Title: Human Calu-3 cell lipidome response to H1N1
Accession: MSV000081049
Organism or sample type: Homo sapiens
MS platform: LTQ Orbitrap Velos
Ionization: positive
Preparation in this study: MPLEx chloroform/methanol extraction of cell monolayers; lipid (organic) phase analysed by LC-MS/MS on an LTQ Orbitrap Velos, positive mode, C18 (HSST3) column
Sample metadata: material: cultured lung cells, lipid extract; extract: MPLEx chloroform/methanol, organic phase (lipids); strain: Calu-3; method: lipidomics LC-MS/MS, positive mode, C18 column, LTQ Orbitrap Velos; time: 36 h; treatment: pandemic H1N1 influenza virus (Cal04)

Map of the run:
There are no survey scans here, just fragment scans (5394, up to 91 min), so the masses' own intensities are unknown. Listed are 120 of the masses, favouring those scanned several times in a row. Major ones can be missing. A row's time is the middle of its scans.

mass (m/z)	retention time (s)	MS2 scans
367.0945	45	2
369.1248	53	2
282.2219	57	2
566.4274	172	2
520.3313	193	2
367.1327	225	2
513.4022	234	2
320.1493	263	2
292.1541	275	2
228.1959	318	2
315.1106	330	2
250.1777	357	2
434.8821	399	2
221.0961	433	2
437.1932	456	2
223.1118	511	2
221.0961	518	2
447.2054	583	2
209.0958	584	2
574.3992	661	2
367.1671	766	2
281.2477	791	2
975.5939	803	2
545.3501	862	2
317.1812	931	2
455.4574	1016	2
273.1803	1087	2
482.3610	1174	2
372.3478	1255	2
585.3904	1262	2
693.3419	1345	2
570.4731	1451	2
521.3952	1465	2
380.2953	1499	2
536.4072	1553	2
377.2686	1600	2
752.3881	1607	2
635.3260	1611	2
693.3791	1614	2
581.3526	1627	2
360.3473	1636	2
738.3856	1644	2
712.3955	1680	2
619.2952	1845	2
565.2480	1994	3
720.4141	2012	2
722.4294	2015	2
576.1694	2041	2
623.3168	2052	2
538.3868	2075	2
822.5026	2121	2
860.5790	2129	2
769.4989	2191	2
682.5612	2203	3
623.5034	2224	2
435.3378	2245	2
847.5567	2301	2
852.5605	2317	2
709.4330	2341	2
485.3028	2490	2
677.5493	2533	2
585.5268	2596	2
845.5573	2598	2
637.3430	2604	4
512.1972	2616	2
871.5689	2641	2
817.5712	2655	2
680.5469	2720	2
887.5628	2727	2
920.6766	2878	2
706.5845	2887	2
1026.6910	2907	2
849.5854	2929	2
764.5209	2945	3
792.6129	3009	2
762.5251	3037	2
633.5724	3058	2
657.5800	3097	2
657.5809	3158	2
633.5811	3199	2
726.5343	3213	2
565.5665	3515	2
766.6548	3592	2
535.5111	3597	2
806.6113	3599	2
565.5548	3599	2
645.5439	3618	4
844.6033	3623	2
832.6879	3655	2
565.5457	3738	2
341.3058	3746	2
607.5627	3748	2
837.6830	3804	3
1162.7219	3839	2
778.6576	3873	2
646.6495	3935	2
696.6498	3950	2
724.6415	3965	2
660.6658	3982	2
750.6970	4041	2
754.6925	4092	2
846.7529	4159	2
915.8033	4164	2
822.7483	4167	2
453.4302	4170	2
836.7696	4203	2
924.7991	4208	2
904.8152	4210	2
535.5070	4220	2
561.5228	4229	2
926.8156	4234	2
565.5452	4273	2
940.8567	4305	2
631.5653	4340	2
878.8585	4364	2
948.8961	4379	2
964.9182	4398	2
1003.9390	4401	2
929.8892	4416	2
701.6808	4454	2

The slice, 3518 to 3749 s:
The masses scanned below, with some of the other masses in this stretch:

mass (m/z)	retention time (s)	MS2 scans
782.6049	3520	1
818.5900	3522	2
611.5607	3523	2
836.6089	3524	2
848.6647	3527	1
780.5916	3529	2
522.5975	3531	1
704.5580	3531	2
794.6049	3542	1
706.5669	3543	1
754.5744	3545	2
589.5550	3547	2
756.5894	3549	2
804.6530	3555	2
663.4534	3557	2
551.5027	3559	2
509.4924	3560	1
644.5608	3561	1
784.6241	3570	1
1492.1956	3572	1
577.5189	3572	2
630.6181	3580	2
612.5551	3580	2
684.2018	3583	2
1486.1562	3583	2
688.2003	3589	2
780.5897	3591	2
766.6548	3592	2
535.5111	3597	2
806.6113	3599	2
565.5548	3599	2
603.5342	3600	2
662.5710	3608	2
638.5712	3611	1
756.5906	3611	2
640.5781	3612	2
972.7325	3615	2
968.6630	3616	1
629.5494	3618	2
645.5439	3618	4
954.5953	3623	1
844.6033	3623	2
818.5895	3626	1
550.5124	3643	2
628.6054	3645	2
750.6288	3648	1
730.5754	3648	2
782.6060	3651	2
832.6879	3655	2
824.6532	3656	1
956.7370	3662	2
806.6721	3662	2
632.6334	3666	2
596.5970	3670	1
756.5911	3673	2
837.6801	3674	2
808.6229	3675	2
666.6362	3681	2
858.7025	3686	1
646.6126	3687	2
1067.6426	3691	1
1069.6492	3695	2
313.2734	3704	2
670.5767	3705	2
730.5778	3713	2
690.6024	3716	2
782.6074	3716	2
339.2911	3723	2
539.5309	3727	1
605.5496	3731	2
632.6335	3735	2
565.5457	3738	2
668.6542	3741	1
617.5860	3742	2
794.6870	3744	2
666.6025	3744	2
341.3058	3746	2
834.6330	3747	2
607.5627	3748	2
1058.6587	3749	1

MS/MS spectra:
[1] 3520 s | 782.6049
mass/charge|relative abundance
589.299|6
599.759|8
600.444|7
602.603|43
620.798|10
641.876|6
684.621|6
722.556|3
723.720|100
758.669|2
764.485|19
Ion formula probably C45H85NO7P+. Much of the strong signal is not assigned to this ion.

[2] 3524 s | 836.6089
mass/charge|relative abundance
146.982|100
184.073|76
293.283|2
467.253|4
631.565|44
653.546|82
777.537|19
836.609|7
Formula C46H88NO8P ([M+Na]+), rings plus double bonds: 4. No structure assigned.
Assigned peaks:
146.982 = C2H5NaO4P+
467.253 = C23H41NaO6P+
777.537 = C43H79NaO8P+ loss of C3H9N
836.609 = precursor

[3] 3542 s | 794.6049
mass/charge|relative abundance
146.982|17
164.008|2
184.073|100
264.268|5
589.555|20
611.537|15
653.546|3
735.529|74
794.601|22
Ion formula probably C44H86NNaO7P+. Another ion of the same compound would help confirm this. Estimated probability 0.55.
Assigned peaks:
146.982 = C2H5NaO4P+
264.268 = C18H34N+
735.529 = C41H77NaO7P+ loss of C3H9N
794.601 = precursor

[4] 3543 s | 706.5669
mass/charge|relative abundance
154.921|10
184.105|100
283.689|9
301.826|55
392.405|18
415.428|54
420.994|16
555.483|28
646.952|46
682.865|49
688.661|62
Ion formula probably C39H79NO7P+. The selected precursor is its M+2 isotope peak.

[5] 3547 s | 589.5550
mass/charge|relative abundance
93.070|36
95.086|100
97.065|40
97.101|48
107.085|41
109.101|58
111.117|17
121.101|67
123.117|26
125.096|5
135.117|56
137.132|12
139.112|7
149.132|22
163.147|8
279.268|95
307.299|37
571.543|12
The ion is C39H73O3+. Estimated probability 0.99.
Assigned peaks:
93.070 = C7H9+
95.086 = C7H11+
97.065 = C6H9O+
97.101 = C7H13+
107.085 = C8H11+
109.101 = C8H13+
111.117 = C8H15+
121.101 = C9H13+
123.117 = C9H15+
125.096 = C8H13O+
135.117 = C10H15+
137.132 = C10H17+
139.112 = C9H15O+
149.132 = C11H17+
163.147 = C12H19+
279.268 = C19H35O+
307.299 = C21H39O+
571.543 = C39H71O2+ loss of H2O

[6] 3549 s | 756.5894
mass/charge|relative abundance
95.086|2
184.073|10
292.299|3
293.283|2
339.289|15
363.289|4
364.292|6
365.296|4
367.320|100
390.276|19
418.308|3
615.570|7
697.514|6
The ion is C43H83NO7P+. Estimated probability 0.99. Class: Glycerophospholipids.
Assigned peaks:
184.073 = C5H15NO4P+
339.289 = C21H39O3+
367.320 = C23H43O3+
390.276 = C20H41NO4P+
615.570 = C41H75O3+ loss of C2H8NO4P
697.514 = C40H74O7P+ loss of C3H9N

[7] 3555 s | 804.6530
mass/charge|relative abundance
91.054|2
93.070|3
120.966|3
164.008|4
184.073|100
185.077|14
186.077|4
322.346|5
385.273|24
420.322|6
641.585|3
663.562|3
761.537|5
Probably PC 37:0, C45H90NO8P, as [M+H]+. Estimated probability 0.88.
Assigned peaks:
184.073 = C5H15NO4P+
322.346 = C22H44N+
420.322 = C22H47NO4P+

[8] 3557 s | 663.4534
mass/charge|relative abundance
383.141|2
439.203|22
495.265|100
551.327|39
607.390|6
Putatively Tris(2,4-di-tert-butylphenyl)phosphate (C42H63O4P, [M+H]+): CC(C)(C)c1ccc(OP(=O)(Oc2ccc(C(C)(C)C)cc2C(C)(C)C)Oc2ccc(C(C)(C)C)cc2C(C)(C)C)c(C(C)(C)C)c1.
Assigned peaks:
383.141 = C22H24O4P+
439.203 = C26H32O4P+
495.265 = C30H40O4P+ loss of C12H24
551.327 = C34H48O4P+ loss of C8H16
607.390 = C38H56O4P+ loss of C4H8

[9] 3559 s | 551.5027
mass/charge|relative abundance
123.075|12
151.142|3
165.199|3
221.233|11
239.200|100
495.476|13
The ion is C35H67O4+. Estimated probability 0.99.
Assigned peaks:
239.200 = C15H27O2+
495.476 = C32H63O3+ loss of C3H4O

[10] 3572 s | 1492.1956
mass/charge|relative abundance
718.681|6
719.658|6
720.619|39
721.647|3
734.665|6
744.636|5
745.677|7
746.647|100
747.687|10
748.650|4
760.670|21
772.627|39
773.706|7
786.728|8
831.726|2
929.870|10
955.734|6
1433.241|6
Ion formula probably C84H169N2O14P2+. Another ion of the same compound would help confirm this. Much of the strong signal is not assigned to this ion.

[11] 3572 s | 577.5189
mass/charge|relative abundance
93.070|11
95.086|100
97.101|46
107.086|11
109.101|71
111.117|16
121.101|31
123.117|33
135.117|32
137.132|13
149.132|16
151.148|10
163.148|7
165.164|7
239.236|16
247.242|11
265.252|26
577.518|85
The ion is C37H69O4+. Estimated probability 1.00.
Assigned peaks:
93.070 = C7H9+
95.086 = C7H11+
97.101 = C7H13+
107.086 = C8H11+
109.101 = C8H13+
111.117 = C8H15+
121.101 = C9H13+
123.117 = C9H15+
135.117 = C10H15+
137.132 = C10H17+
149.132 = C11H17+
151.148 = C11H19+
163.148 = C12H19+
165.164 = C12H21+
239.236 = C16H31O+
247.242 = C18H31+
265.252 = C18H33O+
577.518 = precursor

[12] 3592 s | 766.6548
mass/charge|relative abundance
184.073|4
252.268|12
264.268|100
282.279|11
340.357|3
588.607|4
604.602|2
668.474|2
Ion C46H88NO7+, likely [M+H-H2O]+ of C46H89NO8; structure open. Estimated probability 0.99. Class: Sphingolipids.
Assigned peaks:
252.268 = C17H34N+
264.268 = C18H34N+
282.279 = C18H36NO+
588.607 = C40H78NO+ loss of C6H10O6

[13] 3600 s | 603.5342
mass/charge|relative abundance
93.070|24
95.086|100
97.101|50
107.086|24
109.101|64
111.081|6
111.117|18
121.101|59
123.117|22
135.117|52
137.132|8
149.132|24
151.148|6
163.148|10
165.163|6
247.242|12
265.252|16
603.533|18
Ion C39H71O4+, likely [M+H-H2O]+ of C39H72O5; structure open. Estimated probability 0.96. Class: Glycerolipids.
Assigned peaks:
93.070 = C7H9+
95.086 = C7H11+
97.101 = C7H13+
107.086 = C8H11+
109.101 = C8H13+
111.081 = C7H11O+
111.117 = C8H15+
121.101 = C9H13+
123.117 = C9H15+
135.117 = C10H15+
137.132 = C10H17+
149.132 = C11H17+
151.148 = C11H19+
163.148 = C12H19+
165.163 = C12H21+
247.242 = C18H31+
265.252 = C18H33O+
603.533 = precursor

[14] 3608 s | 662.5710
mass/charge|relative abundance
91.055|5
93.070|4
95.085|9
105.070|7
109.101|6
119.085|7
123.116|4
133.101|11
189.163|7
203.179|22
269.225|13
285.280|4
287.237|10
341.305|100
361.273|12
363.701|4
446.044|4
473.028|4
[M+NH4]+ of C41H72O5. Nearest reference: DG 18:0_20:4; the fit is partial. (diacylglycerol).
Assigned peaks:
93.070 = C7H9+
95.085 = C7H11+
105.070 = C8H9+
109.101 = C8H13+
119.085 = C9H11+
133.101 = C10H13+
189.163 = C14H21+
203.179 = C15H23+
269.225 = C20H29+
285.280 = C18H37O2+
287.237 = C20H31O+
341.305 = C21H41O3+
361.273 = C23H37O3+

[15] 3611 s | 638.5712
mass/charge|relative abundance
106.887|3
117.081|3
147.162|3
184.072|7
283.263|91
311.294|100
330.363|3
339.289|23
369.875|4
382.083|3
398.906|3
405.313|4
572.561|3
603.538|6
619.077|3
Fragments are those of a diacylglycerol. Mass fits DG 18:1_18:1, C39H72O5, as [M+NH4]+. Chain lengths come from the fragments; sn-positions and double-bond positions are open.
Assigned peaks:
283.263 = C18H35O2+
311.294 = C20H39O2+
339.289 = C21H39O3+

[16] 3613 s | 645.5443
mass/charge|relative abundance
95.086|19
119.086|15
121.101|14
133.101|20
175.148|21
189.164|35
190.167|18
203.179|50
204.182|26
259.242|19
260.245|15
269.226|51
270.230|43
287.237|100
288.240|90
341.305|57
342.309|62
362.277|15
Ion C41H73O5+, likely [M+H]+ of C41H72O5; structure open. Estimated probability 0.92. Class: Glycerolipids.
Assigned peaks:
95.086 = C7H11+
119.086 = C9H11+
121.101 = C9H13+
133.101 = C10H13+
175.148 = C13H19+
189.164 = C14H21+
203.179 = C15H23+
259.242 = C19H31+
269.226 = C20H29+
287.237 = C20H31O+
341.305 = C21H41O3+

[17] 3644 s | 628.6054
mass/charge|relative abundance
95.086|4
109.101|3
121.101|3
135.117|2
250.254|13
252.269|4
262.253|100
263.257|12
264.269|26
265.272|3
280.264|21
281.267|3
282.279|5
Ion C42H78NO2+, likely [M+H-H2O]+ of C42H79NO3; structure open. Estimated probability 0.97.
Assigned peaks:
250.254 = C17H32N+
262.253 = C18H32N+
264.269 = C18H34N+
280.264 = C18H34NO+
282.279 = C18H36NO+

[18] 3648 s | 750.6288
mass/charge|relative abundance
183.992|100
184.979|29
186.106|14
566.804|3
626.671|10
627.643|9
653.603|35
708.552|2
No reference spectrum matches. Formula candidates: C42H90NO5P2+ 0.20.

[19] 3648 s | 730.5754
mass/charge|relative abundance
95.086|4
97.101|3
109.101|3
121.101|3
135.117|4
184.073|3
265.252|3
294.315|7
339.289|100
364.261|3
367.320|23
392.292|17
The ion is C41H81NO7P+. Estimated probability 0.99. Class: Glycerophospholipids.
Assigned peaks:
294.315 = C20H40N+
339.289 = C21H39O3+
367.320 = C23H43O3+
392.292 = C20H43NO4P+

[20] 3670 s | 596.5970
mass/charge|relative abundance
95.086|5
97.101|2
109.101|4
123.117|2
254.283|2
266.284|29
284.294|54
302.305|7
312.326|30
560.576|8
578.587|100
Cer 38:0;O2, C38H77NO3, [M+H]+ (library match). Class: ceramide.
Assigned peaks:
95.086 = C7H11+
97.101 = C7H13+
109.101 = C8H13+
123.117 = C9H15+
254.283 = C17H36N+
266.284 = C18H36N+
284.294 = C18H38NO+
302.305 = C18H40NO2+
312.326 = C20H42NO+
560.576 = C38H74NO+ loss of 2 H2O
578.587 = C38H76NO2+ loss of H2O

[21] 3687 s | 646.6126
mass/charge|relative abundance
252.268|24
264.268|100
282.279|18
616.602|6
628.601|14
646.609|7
Lipid: Cer 18:1;O2/24:2 (C42H79NO3, [M+H]+).
Assigned peaks:
252.268 = C17H34N+
264.268 = C18H34N+
282.279 = C18H36NO+
616.602 = C41H78NO2+ loss of CH2O
628.601 = C42H78NO2+ loss of H2O
646.609 = precursor

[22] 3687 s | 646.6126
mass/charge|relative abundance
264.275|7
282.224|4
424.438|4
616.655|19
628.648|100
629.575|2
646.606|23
The ion is C42H80NO3+. This scan alone may not settle the call. Much of the strong signal is not assigned to this ion.

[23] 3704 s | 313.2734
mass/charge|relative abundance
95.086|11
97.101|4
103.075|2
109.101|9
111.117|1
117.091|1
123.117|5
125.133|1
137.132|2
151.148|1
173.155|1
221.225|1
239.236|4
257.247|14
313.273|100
The ion is C19H37O3+. Estimated probability 1.00.
Assigned peaks:
95.086 = C7H11+
97.101 = C7H13+
103.075 = C5H11O2+
109.101 = C8H13+
111.117 = C8H15+
117.091 = C6H13O2+ loss of C13H24O
123.117 = C9H15+ loss of C10H22O3
125.133 = C9H17+ loss of C10H20O3
137.132 = C10H17+ loss of C9H20O3
151.148 = C11H19+ loss of C8H18O3
221.225 = C16H29+ loss of C3H8O3
239.236 = C16H31O+ loss of C3H6O2
257.247 = C16H33O2+ loss of C3H4O
313.273 = precursor

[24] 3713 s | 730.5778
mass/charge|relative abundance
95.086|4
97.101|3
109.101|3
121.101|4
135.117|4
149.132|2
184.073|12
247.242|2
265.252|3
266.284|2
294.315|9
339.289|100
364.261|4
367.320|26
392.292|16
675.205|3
The ion is C41H81NO7P+. Estimated probability 0.99. Class: Glycerophospholipids.
Assigned peaks:
95.086 = C7H11+
121.101 = C9H13+
135.117 = C10H15+
184.073 = C5H15NO4P+
294.315 = C20H40N+
339.289 = C21H39O3+
367.320 = C23H43O3+
392.292 = C20H43NO4P+

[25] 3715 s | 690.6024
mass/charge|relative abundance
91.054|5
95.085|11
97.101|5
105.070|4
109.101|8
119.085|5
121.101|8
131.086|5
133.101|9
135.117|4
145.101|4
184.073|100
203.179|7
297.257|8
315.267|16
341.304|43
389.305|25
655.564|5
Lipid: DG 18:0_22:4 (C43H76O5, [M+NH4]+).
Assigned peaks:
91.054 = C7H7+
95.085 = C7H11+
97.101 = C7H13+
105.070 = C8H9+
109.101 = C8H13+
119.085 = C9H11+
121.101 = C9H13+
131.086 = C10H11+
133.101 = C10H13+
135.117 = C10H15+
145.101 = C11H13+
203.179 = C15H23+
297.257 = C22H33+
315.267 = C22H35O+
341.304 = C21H41O3+
389.305 = C25H41O3+
655.564 = C43H75O4+ loss of H2O + NH3

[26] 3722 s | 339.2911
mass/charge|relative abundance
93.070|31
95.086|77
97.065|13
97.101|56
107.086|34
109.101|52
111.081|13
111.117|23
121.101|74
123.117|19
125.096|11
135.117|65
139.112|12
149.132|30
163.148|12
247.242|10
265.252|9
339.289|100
The ion is C21H39O3+. Estimated probability 1.00.
Assigned peaks:
93.070 = C7H9+
95.086 = C7H11+
97.065 = C6H9O+
97.101 = C7H13+
107.086 = C8H11+
109.101 = C8H13+
111.081 = C7H11O+
111.117 = C8H15+
121.101 = C9H13+
123.117 = C9H15+
125.096 = C8H13O+
135.117 = C10H15+
139.112 = C9H15O+
149.132 = C11H17+ loss of C10H22O3
163.148 = C12H19+ loss of C9H20O3
247.242 = C18H31+ loss of C3H8O3
265.252 = C18H33O+ loss of C3H6O2
339.289 = precursor

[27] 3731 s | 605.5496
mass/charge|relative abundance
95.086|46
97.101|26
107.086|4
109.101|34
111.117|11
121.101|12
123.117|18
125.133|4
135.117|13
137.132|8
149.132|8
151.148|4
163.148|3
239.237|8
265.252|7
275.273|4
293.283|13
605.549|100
Ion C39H73O4+, likely [M+H-H2O]+ of C39H74O5; structure open. Estimated probability 0.94. Class: Glycerolipids.
Assigned peaks:
95.086 = C7H11+
97.101 = C7H13+
107.086 = C8H11+
109.101 = C8H13+
111.117 = C8H15+
121.101 = C9H13+
123.117 = C9H15+
125.133 = C9H17+
135.117 = C10H15+
137.132 = C10H17+
149.132 = C11H17+
151.148 = C11H19+
163.148 = C12H19+
239.237 = C16H31O+
265.252 = C18H33O+
275.273 = C20H35+
293.283 = C20H37O+
605.549 = precursor

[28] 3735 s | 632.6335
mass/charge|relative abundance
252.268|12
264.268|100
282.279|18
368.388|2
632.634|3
ceramide; Cer 18:1;O2/24:0; C42H83NO3; [M+H-H2O]+.
Assigned peaks:
252.268 = C17H34N+
264.268 = C18H34N+
282.279 = C18H36NO+
632.634 = precursor

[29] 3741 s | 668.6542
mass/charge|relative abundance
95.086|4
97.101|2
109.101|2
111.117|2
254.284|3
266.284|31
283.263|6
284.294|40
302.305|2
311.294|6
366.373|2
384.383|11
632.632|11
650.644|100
Ion C42H86NO4+, likely [M+H]+ of C42H85NO4; structure open. Estimated probability 1.00.
Assigned peaks:
266.284 = C18H36N+
283.263 = C18H35O2+
284.294 = C18H38NO+
311.294 = C20H39O2+
384.383 = C24H50NO2+
632.632 = C42H82NO2+ loss of 2 H2O
650.644 = C42H84NO3+ loss of H2O

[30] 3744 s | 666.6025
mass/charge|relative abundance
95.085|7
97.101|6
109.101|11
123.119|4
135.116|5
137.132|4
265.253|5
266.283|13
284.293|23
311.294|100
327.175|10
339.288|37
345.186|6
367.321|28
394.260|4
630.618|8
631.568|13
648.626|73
The ion is C41H80NO5+. Estimated probability 0.99. Class: Glycerolipids.
Assigned peaks:
95.085 = C7H11+
97.101 = C7H13+
109.101 = C8H13+
135.116 = C10H15+
137.132 = C10H17+
265.253 = C18H33O+
266.283 = C18H36N+
284.293 = C18H38NO+
311.294 = C20H39O2+
339.288 = C21H39O3+
367.321 = C23H43O3+
631.568 = C41H75O4+ loss of H2O + NH3

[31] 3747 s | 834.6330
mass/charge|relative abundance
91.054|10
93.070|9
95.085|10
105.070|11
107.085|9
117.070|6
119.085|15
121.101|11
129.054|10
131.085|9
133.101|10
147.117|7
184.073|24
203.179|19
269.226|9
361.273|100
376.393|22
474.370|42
The ion is C49H89NO7P+. Estimated probability 0.93. Class: Glycerophospholipids.
Assigned peaks:
91.054 = C7H7+
93.070 = C7H9+
95.085 = C7H11+
105.070 = C8H9+
107.085 = C8H11+
117.070 = C9H9+
119.085 = C9H11+
121.101 = C9H13+
129.054 = C6H9O3+
131.085 = C10H11+
133.101 = C10H13+
147.117 = C11H15+
184.073 = C5H15NO4P+
203.179 = C15H23+
269.226 = C20H29+
361.273 = C23H37O3+
376.393 = C26H50N+
474.370 = C26H53NO4P+

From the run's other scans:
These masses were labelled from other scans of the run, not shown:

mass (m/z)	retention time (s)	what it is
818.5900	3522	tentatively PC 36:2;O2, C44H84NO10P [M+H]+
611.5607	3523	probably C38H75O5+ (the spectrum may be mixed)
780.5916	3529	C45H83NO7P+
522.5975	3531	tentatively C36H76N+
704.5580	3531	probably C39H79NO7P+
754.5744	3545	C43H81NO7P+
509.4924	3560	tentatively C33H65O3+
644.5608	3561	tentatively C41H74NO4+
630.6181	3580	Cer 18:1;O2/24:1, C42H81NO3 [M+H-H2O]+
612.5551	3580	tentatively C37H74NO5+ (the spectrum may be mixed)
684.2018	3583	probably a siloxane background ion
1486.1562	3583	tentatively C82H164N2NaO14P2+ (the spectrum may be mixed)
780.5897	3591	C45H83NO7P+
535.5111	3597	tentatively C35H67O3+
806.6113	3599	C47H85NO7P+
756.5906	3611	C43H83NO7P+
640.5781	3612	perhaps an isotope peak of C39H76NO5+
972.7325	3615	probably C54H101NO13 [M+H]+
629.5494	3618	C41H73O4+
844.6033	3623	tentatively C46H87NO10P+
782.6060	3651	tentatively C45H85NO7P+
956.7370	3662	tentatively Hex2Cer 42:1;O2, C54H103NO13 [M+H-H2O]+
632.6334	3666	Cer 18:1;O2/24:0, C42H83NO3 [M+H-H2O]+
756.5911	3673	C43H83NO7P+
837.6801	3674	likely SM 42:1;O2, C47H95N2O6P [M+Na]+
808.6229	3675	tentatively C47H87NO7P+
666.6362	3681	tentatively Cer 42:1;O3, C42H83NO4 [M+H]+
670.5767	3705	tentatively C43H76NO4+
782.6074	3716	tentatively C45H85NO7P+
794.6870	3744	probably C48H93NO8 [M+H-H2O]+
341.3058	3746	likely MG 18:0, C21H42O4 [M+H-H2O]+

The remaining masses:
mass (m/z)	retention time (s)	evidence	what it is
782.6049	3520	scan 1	tentatively C45H85NO7P+ (the spectrum may be mixed)
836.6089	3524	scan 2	probably C46H88NO8P [M+Na]+
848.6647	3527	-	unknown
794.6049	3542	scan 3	tentatively C44H86NNaO7P+
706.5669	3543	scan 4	perhaps an isotope peak of C39H79NO7P+
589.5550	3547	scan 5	C39H73O3+
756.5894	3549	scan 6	C43H83NO7P+
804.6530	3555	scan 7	likely PC 37:0, C45H90NO8P [M+H]+
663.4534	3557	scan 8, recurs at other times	putatively Tris(2,4-di-tert-butylphenyl)phosphate, C42H63O4P [M+H]+, usually a lab contaminant (perhaps background, or a peak's tail)
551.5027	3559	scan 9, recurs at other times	C35H67O4+ (perhaps background, or a peak's tail)
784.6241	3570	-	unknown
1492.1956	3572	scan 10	tentatively C84H169N2O14P2+ (the spectrum may be mixed)
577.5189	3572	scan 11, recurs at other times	C37H69O4+ (perhaps background, or a peak's tail)
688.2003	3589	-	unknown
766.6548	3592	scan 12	probably C46H89NO8 [M+H-H2O]+
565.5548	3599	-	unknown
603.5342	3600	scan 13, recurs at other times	probably C39H72O5 [M+H-H2O]+ (perhaps background, or a peak's tail)
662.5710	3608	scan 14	tentatively DG 18:0_20:4 or an isomer, C41H72O5 [M+NH4]+
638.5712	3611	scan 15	DG 18:1_18:1, C39H72O5 [M+NH4]+
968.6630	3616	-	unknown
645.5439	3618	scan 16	probably C41H72O5 [M+H]+
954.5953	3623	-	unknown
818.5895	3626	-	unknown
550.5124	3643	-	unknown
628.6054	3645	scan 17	probably C42H79NO3 [M+H-H2O]+
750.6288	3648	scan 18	unknown
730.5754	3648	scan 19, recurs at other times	C41H81NO7P+ (perhaps background, or a peak's tail)
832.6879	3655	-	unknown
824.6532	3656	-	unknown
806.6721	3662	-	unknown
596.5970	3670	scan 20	putatively Cer 38:0;O2, C38H77NO3 [M+H]+
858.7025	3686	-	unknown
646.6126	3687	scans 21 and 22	Cer 18:1;O2/24:2, C42H79NO3 [M+H]+
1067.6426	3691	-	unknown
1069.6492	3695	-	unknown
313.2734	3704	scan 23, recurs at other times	C19H37O3+ (perhaps background, or a peak's tail)
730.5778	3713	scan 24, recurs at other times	C41H81NO7P+ (perhaps background, or a peak's tail)
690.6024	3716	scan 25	DG 18:0_22:4, C43H76O5 [M+NH4]+
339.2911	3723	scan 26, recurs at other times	C21H39O3+ (perhaps background, or a peak's tail)
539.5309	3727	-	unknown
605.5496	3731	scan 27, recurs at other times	probably C39H74O5 [M+H-H2O]+ (perhaps background, or a peak's tail)
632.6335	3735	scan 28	Cer 18:1;O2/24:0, C42H83NO3 [M+H-H2O]+
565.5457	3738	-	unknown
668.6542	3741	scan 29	probably C42H85NO4 [M+H]+
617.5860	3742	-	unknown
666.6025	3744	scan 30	C41H80NO5+
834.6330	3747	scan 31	C49H89NO7P+
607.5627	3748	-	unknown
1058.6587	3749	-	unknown